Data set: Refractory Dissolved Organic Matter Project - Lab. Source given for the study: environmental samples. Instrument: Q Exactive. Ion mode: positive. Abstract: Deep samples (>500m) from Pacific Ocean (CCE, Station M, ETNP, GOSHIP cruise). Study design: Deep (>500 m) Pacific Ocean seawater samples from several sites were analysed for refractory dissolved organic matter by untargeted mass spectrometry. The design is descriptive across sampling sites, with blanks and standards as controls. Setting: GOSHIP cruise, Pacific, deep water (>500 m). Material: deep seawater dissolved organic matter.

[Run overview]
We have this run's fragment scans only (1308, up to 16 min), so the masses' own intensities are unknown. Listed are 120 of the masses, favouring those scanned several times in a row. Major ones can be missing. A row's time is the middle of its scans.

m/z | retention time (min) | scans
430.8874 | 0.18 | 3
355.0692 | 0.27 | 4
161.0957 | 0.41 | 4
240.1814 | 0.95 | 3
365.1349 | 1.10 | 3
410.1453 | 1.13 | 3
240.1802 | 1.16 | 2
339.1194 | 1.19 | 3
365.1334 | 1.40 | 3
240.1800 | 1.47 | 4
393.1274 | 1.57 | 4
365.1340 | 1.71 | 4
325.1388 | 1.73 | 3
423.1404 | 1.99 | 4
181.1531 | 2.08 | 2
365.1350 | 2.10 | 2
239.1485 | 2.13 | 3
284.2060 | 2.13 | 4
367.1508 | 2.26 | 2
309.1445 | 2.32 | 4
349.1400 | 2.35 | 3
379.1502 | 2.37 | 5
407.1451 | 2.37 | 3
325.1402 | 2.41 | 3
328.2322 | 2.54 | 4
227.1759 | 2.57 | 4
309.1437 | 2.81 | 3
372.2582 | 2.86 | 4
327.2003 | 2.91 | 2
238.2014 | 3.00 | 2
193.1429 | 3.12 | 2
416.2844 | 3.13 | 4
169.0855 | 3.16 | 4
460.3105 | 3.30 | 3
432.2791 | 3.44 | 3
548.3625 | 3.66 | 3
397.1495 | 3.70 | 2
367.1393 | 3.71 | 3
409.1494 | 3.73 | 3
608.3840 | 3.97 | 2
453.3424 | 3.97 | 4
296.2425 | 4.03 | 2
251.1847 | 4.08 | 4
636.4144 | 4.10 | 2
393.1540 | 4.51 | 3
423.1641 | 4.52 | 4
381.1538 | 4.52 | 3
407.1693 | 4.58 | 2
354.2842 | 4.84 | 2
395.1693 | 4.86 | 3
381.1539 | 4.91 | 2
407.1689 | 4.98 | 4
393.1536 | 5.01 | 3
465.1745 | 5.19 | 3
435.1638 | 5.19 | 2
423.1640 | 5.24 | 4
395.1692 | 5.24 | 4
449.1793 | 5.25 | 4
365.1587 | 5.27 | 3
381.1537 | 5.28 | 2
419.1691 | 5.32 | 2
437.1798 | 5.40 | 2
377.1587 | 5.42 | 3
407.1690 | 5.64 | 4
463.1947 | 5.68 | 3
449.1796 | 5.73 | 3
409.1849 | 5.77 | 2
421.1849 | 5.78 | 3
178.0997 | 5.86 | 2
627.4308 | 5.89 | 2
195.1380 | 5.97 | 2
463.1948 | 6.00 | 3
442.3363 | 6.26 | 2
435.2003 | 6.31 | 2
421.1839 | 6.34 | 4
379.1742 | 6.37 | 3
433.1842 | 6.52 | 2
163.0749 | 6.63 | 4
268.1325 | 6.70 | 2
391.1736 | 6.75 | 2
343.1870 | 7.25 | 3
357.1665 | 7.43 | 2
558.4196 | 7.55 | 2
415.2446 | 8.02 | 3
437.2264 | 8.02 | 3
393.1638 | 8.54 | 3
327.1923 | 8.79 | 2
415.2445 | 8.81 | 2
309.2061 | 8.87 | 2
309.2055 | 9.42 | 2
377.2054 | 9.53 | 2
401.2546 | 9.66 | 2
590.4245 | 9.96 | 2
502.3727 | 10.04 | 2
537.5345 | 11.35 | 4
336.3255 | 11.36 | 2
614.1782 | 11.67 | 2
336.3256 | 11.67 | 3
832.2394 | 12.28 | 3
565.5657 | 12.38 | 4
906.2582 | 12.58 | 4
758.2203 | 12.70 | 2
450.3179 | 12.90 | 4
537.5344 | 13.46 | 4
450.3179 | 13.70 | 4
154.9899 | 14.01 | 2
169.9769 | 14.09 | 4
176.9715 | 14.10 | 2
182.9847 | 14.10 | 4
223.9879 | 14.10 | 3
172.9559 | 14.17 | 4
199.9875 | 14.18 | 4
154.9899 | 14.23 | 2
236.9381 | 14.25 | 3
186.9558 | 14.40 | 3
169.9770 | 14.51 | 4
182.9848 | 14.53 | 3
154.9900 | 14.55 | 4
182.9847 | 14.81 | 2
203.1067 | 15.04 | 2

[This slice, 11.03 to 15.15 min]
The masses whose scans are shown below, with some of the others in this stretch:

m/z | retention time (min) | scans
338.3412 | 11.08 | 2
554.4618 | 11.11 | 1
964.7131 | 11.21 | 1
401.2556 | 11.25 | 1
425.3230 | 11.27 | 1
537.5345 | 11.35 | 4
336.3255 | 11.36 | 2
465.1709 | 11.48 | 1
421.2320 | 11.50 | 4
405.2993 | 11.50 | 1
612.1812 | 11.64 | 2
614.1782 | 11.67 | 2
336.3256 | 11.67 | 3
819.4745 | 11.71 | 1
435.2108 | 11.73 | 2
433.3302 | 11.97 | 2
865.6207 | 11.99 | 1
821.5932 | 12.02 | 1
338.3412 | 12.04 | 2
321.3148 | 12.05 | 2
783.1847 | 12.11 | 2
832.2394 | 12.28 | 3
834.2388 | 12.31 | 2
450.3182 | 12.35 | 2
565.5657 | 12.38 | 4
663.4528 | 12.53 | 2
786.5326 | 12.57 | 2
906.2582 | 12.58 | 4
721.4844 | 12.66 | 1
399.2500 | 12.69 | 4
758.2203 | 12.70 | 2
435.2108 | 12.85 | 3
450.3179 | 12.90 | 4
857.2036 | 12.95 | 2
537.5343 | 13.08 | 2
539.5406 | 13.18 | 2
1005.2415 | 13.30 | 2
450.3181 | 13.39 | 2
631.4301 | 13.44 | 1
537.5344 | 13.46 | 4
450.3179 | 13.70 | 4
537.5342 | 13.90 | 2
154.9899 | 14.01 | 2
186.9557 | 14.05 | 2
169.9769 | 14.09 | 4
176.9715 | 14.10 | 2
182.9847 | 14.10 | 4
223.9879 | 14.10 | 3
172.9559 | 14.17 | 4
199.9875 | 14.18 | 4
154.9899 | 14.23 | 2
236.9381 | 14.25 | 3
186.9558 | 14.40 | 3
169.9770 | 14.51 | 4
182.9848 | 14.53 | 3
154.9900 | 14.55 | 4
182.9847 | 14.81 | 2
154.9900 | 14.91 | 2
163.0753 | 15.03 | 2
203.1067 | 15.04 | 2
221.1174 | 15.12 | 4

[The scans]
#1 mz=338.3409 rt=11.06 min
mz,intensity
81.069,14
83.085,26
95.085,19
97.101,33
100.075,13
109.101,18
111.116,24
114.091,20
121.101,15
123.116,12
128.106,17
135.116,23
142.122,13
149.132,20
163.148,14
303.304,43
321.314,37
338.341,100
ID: C22H44NO+; most likely C22H43NO as [M+H]+. No structure assigned. Class: Fatty Acyls.
Assigned peaks: 338.341 = C22H44NO+ precursor; 321.314 = C22H41O+ (loss of NH3); 303.304 = C22H39+ (loss of H2O + NH3); 163.148 = C12H19+; 149.132 = C11H17+; 142.122 = C8H16NO+; 135.116 = C10H15+; 128.106 = C7H14NO+; 123.116 = C9H15+; 121.101 = C9H13+; 114.091 = C6H12NO+; 111.116 = C8H15+; 109.101 = C8H13+; 100.075 = C5H10NO+; 97.101 = C7H13+; 95.085 = C7H11+; 83.085 = C6H11+; 81.069 = C6H9+

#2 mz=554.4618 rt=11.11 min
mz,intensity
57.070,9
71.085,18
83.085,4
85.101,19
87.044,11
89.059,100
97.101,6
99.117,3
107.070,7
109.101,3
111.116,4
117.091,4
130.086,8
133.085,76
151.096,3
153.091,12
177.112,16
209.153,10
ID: Tentatively CCCCCCCCCCCCCCCOCCOCCOCCOCCOCCOCCOCCO or a related isomer (C29H60O8, [M+NH4]+). Class: Organooxygen compounds.
Assigned peaks: 209.153 = C13H21O2+; 153.091 = C9H13O2+; 111.116 = C8H15+; 107.070 = C4H11O3+; 97.101 = C7H13+; 87.044 = C4H7O2+; 85.101 = C6H13+; 71.085 = C5H11+; 57.070 = C4H9+

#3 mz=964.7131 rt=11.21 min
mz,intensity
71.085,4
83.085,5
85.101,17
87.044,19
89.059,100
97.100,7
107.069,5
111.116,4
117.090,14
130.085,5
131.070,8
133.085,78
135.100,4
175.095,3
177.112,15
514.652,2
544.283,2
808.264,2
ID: C48H102NO17+; most likely C48H98O17 as [M+NH4]+. No structure assigned.
Assigned peaks: 177.112 = C8H17O4+; 133.085 = C6H13O3+; 131.070 = C6H11O3+; 117.090 = C6H13O2+; 107.069 = C4H11O3+; 97.100 = C7H13+; 89.059 = C4H9O2+; 87.044 = C4H7O2+; 85.101 = C6H13+; 83.085 = C6H11+

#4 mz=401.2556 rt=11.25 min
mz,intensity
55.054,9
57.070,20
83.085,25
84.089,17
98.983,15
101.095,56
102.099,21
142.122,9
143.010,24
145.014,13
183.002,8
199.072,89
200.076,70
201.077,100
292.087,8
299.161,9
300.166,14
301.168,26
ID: Low-mass fragments fit 142.122 C8H16NO+, 101.095 C6H13O+, 83.085 C6H11+, 57.070 C4H9+, 55.054 C4H7+. Formula: undetermined. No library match.

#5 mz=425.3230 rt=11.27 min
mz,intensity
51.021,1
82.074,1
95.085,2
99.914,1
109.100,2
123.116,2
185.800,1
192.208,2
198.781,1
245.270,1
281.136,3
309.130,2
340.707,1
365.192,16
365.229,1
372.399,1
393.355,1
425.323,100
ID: Low-mass fragments fit 123.116 C9H15+, 109.100 C8H13+, 95.085 C7H11+. Formula: undetermined. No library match.

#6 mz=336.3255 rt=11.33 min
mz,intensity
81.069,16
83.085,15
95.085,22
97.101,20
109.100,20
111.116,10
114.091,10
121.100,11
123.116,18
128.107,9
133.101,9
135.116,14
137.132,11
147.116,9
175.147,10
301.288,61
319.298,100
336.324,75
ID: The ion is C22H42NO+.
Assigned peaks: 336.324 = C22H42NO+ precursor; 319.298 = C22H39O+ (loss of NH3); 301.288 = C22H37+ (loss of H2O + NH3); 175.147 = C13H19+; 147.116 = C11H15+; 137.132 = C10H17+; 135.116 = C10H15+; 133.101 = C10H13+; 128.107 = C7H14NO+; 123.116 = C9H15+; 121.100 = C9H13+; 114.091 = C6H12NO+; 111.116 = C8H15+; 109.100 = C8H13+; 97.101 = C7H13+; 95.085 = C7H11+; 83.085 = C6H11+; 81.069 = C6H9+

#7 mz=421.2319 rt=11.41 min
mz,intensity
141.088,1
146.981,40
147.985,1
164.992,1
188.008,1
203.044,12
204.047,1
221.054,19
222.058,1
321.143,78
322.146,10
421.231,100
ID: C18H39NaO7P+; most likely C18H39O7P as [M+Na]+. No structure assigned. Class: Organic phosphoric acids and derivatives.
Candidates for C18H39O7P [M+Na]+, with the chance of each: Tri(butoxyethyl)phosphate, CCCCOCCOP(=O)(OCCOCCCC)OCCOCCCC, p=0.17; none of these, p=0.83
Assigned peaks: 421.231 = C18H39NaO7P+ precursor; 321.143 = C12H27NaO6P+; 221.054 = C6H15NaO5P+; 203.044 = C6H13NaO4P+; 146.981 = C2H5NaO4P+

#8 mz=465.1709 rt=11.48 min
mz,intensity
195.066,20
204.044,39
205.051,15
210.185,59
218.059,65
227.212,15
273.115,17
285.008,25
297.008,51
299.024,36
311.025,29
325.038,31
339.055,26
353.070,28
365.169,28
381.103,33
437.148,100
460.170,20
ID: Formula: undetermined. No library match.

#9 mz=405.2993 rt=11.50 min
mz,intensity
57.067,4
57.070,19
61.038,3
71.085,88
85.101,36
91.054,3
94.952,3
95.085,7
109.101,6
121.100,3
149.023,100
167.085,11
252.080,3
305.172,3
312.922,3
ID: The ion is C25H41O4+. Class: Benzene and substituted derivatives.
Assigned peaks: 167.085 = C13H11+; 149.023 = C8H5O3+; 109.101 = C8H13+; 95.085 = C7H11+; 85.101 = C6H13+; 71.085 = C5H11+; 57.070 = C4H9+

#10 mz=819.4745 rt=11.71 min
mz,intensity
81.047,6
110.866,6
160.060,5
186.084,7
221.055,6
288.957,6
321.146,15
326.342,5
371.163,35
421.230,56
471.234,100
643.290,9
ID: Likely Tri(butoxyethyl)phosphate, CCCCOCCOP(=O)(OCCOCCCC)OCCOCCCC (C18H39O7P, [2M+Na]+). Class: Organic phosphoric acids and derivatives. This ion alone may not settle the call.
Assigned peaks: 471.234 = C20H40O10P+; 421.230 = C18H39NaO7P+

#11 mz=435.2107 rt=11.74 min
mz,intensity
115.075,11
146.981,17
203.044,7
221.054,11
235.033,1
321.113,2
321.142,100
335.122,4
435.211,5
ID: C18H37NaO8P+; most likely C18H37O8P as [M+Na]+. No structure assigned. Class: Organic phosphoric acids and derivatives.
Candidates for C18H37O8P [M+Na]+, with the chance of each: bis(2-butoxyethyl) 2-(4-oxobutoxy)ethyl phosphate, CCCCOCCOP(=O)(OCCOCCCC)OCCOCCCC=O, p=0.11; CCCCOCCOP(=O)(OCCOCCCC)OCCOC(=O)CCC (in silico), p=0.08; CCCCOCCOP(=O)(OCCOCCCC)OCCOC(=O)C(C)C (in silico), p=0.03; none of these, p=0.78
Assigned peaks: 435.211 = C18H37NaO8P+ precursor; 321.142 = C12H27NaO6P+; 221.054 = C6H15NaO5P+; 203.044 = C6H13NaO4P+; 146.981 = C2H5NaO4P+; 115.075 = C6H11O2+

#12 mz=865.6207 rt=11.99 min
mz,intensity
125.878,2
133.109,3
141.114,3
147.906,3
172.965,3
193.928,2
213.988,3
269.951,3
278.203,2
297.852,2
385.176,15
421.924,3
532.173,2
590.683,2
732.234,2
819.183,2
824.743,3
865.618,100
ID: The ion is C44H90NaO14+. This ion alone may not settle the call.

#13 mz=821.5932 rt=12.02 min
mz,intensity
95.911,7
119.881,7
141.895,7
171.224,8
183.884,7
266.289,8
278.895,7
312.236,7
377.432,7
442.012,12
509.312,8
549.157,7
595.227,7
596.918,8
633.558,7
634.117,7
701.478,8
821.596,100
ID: The ion is C42H86NaO13+. This ion alone may not settle the call.

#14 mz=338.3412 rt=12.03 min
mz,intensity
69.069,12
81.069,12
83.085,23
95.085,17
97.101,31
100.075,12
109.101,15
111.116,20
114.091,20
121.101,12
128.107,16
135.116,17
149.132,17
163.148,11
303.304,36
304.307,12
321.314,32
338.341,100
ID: C22H44NO+; most likely C22H43NO as [M+H]+. No structure assigned. Class: Fatty Acyls.
Assigned peaks: 338.341 = C22H44NO+ precursor; 321.314 = C22H41O+ (loss of NH3); 303.304 = C22H39+ (loss of H2O + NH3); 163.148 = C12H19+; 149.132 = C11H17+; 135.116 = C10H15+; 128.107 = C7H14NO+; 121.101 = C9H13+; 114.091 = C6H12NO+; 111.116 = C8H15+; 109.101 = C8H13+; 100.075 = C5H10NO+; 97.101 = C7H13+; 95.085 = C7H11+; 83.085 = C6H11+; 81.069 = C6H9+; 69.069 = C5H9+

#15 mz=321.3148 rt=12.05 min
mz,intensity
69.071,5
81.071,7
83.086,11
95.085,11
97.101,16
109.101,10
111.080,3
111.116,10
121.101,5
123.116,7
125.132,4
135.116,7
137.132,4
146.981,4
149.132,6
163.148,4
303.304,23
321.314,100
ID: Appears at about the same time as scan 14, and together they fit one molecule, C22H43NO, as [M+H]+ there and [M+H-NH3]+ here. The ion is then C22H41O+.
Assigned peaks: 321.314 = C22H41O+ precursor; 303.304 = C22H39+ (loss of H2O); 163.148 = C12H19+; 149.132 = C11H17+; 137.132 = C10H17+; 135.116 = C10H15+; 125.132 = C9H17+; 123.116 = C9H15+; 121.101 = C9H13+; 111.116 = C8H15+; 111.080 = C7H11O+; 109.101 = C8H13+; 97.101 = C7H13+; 95.085 = C7H11+; 83.086 = C6H11+; 81.071 = C6H9+

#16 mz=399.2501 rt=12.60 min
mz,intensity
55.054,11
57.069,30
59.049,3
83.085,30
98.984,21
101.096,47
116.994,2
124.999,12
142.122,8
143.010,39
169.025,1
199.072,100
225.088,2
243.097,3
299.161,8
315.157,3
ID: [M+H]+ of C18H39O7P: Tri(butoxyethyl)phosphate, CCCCOCCOP(=O)(OCCOCCCC)OCCOCCCC. Class: Organic phosphoric acids and derivatives.
Candidates for C18H39O7P [M+H]+, with the chance of each: Tri(butoxyethyl)phosphate, CCCCOCCOP(=O)(OCCOCCCC)OCCOCCCC, p=0.96; none of these, p=0.04
Assigned peaks: 299.161 = C12H28O6P+ from *OP(=O)(OCCOCCCC)OCCOCCCC; 199.072 = C6H16O5P+; 143.010 = C2H8O5P+; 124.999 = C2H6O4P+; 101.096 = C6H13O+ from *CCOCCCC; 98.984 = H4O4P+; 83.085 = C6H11+; 57.069 = C4H9+ from *CCCC; 55.054 = C4H7+

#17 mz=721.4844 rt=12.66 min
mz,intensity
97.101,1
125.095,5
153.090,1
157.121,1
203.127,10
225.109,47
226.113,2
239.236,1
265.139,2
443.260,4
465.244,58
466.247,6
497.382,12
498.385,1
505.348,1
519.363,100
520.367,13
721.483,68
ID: C39H70NaO10+; most likely C39H70O10 as [M+Na]+. No structure assigned. Class: Glycerolipids.
Candidates for C39H70O10 [M+Na]+, with the chance of each: CCCCCCCCCCCCCCCC(=O)OCC(COC(=O)CCCCCCCC(=O)OC)OC(=O)CCCCCCCC(=O)OC (in silico), p=0.16; CCCCCCCCCCCCCCCC(=O)OC(COC(=O)CCCCCCCC(=O)OC)COC(=O)CCCCCCCC(=O)OC (in silico), p=0.05; none of these, p=0.79
Assigned peaks: 721.483 = C39H70NaO10+ precursor; 519.363 = C29H52NaO6+; 497.382 = C29H53O6+; 465.244 = C23H38NaO8+; 225.109 = C10H18NaO4+; 203.127 = C10H19O4+; 125.095 = C8H13O+

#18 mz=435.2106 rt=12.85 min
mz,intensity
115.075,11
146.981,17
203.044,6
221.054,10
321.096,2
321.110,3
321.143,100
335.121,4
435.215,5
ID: C18H37NaO8P+; most likely C18H37O8P as [M+Na]+. No structure assigned. Class: Organic phosphoric acids and derivatives.
Candidates for C18H37O8P [M+Na]+, with the chance of each: bis(2-butoxyethyl) 2-(4-oxobutoxy)ethyl phosphate, CCCCOCCOP(=O)(OCCOCCCC)OCCOCCCC=O, p=0.11; CCCCOCCOP(=O)(OCCOCCCC)OCCOC(=O)CCC (in silico), p=0.08; CCCCOCCOP(=O)(OCCOCCCC)OCCOC(=O)C(C)C (in silico), p=0.03; none of these, p=0.78
Assigned peaks: 435.215 = C18H37NaO8P+ precursor; 321.143 = C12H27NaO6P+; 221.054 = C6H15NaO5P+; 203.044 = C6H13NaO4P+; 146.981 = C2H5NaO4P+; 115.075 = C6H11O2+

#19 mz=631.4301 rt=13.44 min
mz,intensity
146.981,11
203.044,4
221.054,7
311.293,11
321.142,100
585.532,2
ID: Formula candidates: C32H65NaO8P+, score 0.19. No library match.

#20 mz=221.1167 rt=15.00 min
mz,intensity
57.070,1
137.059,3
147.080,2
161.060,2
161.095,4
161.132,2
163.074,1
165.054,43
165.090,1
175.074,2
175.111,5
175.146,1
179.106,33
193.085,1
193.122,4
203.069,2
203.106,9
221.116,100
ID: The ion is C13H17O3+.
Assigned peaks: 221.116 = C13H17O3+ precursor; 203.106 = C13H15O2+ (loss of H2O); 193.122 = C12H17O2+ (loss of CO); 179.106 = C11H15O2+ (loss of C2H2O); 175.111 = C12H15O+ (loss of CH2O2); 175.074 = C11H11O2+ (loss of C2H6O); 165.054 = C9H9O3+ (loss of C4H8); 161.095 = C11H13O+ (loss of C2H4O2); 161.060 = C10H9O2+ (loss of C3H8O); 137.059 = C8H9O2+ (loss of C5H8O)

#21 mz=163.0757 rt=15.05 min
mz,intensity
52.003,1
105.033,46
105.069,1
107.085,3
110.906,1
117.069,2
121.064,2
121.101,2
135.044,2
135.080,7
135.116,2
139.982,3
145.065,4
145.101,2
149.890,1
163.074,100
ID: The ion is C10H11O2+.
Candidates for C10H10O2 [M+H]+, with the chance of each: Allyl benzoate, C=CCOC(=O)c1ccccc1, p=0.20; Benzoylacetone, CC(=O)CC(=O)c1ccccc1, p=0.10; cyclopropyl benzoate, O=C(OC1CC1)c1ccccc1, p=0.06; none of these, p=0.64
Assigned peaks: 163.074 = C10H11O2+ precursor; 145.065 = C10H9O+ (loss of H2O); 135.080 = C9H11O+ (loss of CO); 135.044 = C8H7O2+ (loss of C2H4); 121.064 = C8H9O+ (loss of C2H2O); 107.085 = C8H11+ (loss of C2O2); 105.033 = C7H5O+ (loss of C3H6O)

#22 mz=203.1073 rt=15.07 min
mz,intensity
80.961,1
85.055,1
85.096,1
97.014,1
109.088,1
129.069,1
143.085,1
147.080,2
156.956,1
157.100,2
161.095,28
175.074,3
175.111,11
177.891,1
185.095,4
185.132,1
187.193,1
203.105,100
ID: The ion is C13H15O2+.
Assigned peaks: 203.105 = C13H15O2+ precursor; 185.095 = C13H13O+ (loss of H2O); 175.111 = C12H15O+ (loss of CO); 175.074 = C11H11O2+ (loss of C2H4); 161.095 = C11H13O+ (loss of C2H2O); 157.100 = C12H13+ (loss of CH2O2); 147.080 = C10H11O+ (loss of C3H4O)

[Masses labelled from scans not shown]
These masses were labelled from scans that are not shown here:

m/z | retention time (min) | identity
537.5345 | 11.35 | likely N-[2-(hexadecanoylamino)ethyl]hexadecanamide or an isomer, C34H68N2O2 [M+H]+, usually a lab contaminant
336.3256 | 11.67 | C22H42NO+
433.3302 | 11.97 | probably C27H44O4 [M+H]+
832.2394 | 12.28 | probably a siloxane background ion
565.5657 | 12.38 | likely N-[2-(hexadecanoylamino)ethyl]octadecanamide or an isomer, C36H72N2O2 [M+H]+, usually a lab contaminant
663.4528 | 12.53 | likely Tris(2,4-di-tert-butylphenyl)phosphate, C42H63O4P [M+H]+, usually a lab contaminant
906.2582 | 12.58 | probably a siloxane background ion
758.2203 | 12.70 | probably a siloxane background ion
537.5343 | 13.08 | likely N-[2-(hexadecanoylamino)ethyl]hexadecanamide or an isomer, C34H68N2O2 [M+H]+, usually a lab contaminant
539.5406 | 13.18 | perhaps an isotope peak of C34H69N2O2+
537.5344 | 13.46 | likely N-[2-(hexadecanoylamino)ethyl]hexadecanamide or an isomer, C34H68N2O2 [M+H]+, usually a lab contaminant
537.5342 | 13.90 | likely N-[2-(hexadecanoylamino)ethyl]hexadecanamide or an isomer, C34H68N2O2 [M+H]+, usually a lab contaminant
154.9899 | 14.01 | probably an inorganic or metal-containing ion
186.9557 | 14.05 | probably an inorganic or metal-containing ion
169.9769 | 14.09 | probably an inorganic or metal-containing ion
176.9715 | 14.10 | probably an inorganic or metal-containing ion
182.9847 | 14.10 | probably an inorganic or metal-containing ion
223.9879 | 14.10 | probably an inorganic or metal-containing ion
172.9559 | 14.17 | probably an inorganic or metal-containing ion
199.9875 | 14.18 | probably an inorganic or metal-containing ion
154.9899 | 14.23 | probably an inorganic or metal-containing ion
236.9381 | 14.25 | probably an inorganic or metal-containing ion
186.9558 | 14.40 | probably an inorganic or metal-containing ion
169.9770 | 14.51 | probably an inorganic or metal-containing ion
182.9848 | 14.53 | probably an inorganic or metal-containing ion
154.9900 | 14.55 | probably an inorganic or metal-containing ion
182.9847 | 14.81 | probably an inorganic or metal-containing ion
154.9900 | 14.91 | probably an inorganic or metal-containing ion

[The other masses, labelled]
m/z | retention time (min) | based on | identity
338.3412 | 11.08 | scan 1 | probably C22H43NO [M+H]+
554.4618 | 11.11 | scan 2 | tentatively CCCCCCCCCCCCCCCOCCOCCOCCOCCOCCOCCOCCO or an isomer, C29H60O8 [M+NH4]+, usually a lab contaminant
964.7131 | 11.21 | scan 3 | probably C48H98O17 [M+NH4]+
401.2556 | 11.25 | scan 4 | not assigned
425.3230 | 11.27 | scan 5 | not assigned
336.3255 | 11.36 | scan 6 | C22H42NO+
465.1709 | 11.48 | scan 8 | not assigned
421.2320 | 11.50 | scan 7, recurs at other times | probably C18H39O7P [M+Na]+ (perhaps background, or a peak's tail)
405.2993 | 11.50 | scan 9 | C25H41O4+
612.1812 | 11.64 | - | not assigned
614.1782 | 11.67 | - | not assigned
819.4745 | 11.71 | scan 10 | likely Tri(butoxyethyl)phosphate, C18H39O7P [2M+Na]+, usually a lab contaminant
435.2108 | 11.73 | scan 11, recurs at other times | probably C18H37O8P [M+Na]+ (perhaps background, or a peak's tail)
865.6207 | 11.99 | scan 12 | probably C44H90NaO14+
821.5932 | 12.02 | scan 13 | probably C42H86NaO13+
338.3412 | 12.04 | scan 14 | probably C22H43NO [M+H]+
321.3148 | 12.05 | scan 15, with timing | probably [M+H-NH3]+ of the molecule that gives 338.3412 (C22H43NO)
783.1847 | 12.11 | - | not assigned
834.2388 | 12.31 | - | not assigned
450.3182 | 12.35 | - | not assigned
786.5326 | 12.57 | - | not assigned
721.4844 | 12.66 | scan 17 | probably C39H70O10 [M+Na]+
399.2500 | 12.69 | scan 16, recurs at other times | Tri(butoxyethyl)phosphate, C18H39O7P [M+H]+, usually a lab contaminant (perhaps background, or a peak's tail)
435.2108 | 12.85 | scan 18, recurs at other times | probably C18H37O8P [M+Na]+ (perhaps background, or a peak's tail)
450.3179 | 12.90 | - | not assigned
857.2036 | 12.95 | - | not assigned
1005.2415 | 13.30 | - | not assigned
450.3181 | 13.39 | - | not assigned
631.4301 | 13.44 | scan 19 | not assigned
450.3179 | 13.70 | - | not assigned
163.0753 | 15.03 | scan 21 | C10H11O2+
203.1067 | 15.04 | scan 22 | C13H15O2+
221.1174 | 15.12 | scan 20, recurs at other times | C13H17O3+ (perhaps background, or a peak's tail)

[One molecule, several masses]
- At 12.04 min, 2 masses probably come from one molecule, C22H43NO: 338.3412 [M+H]+ and 321.3148 [M+H-NH3]+.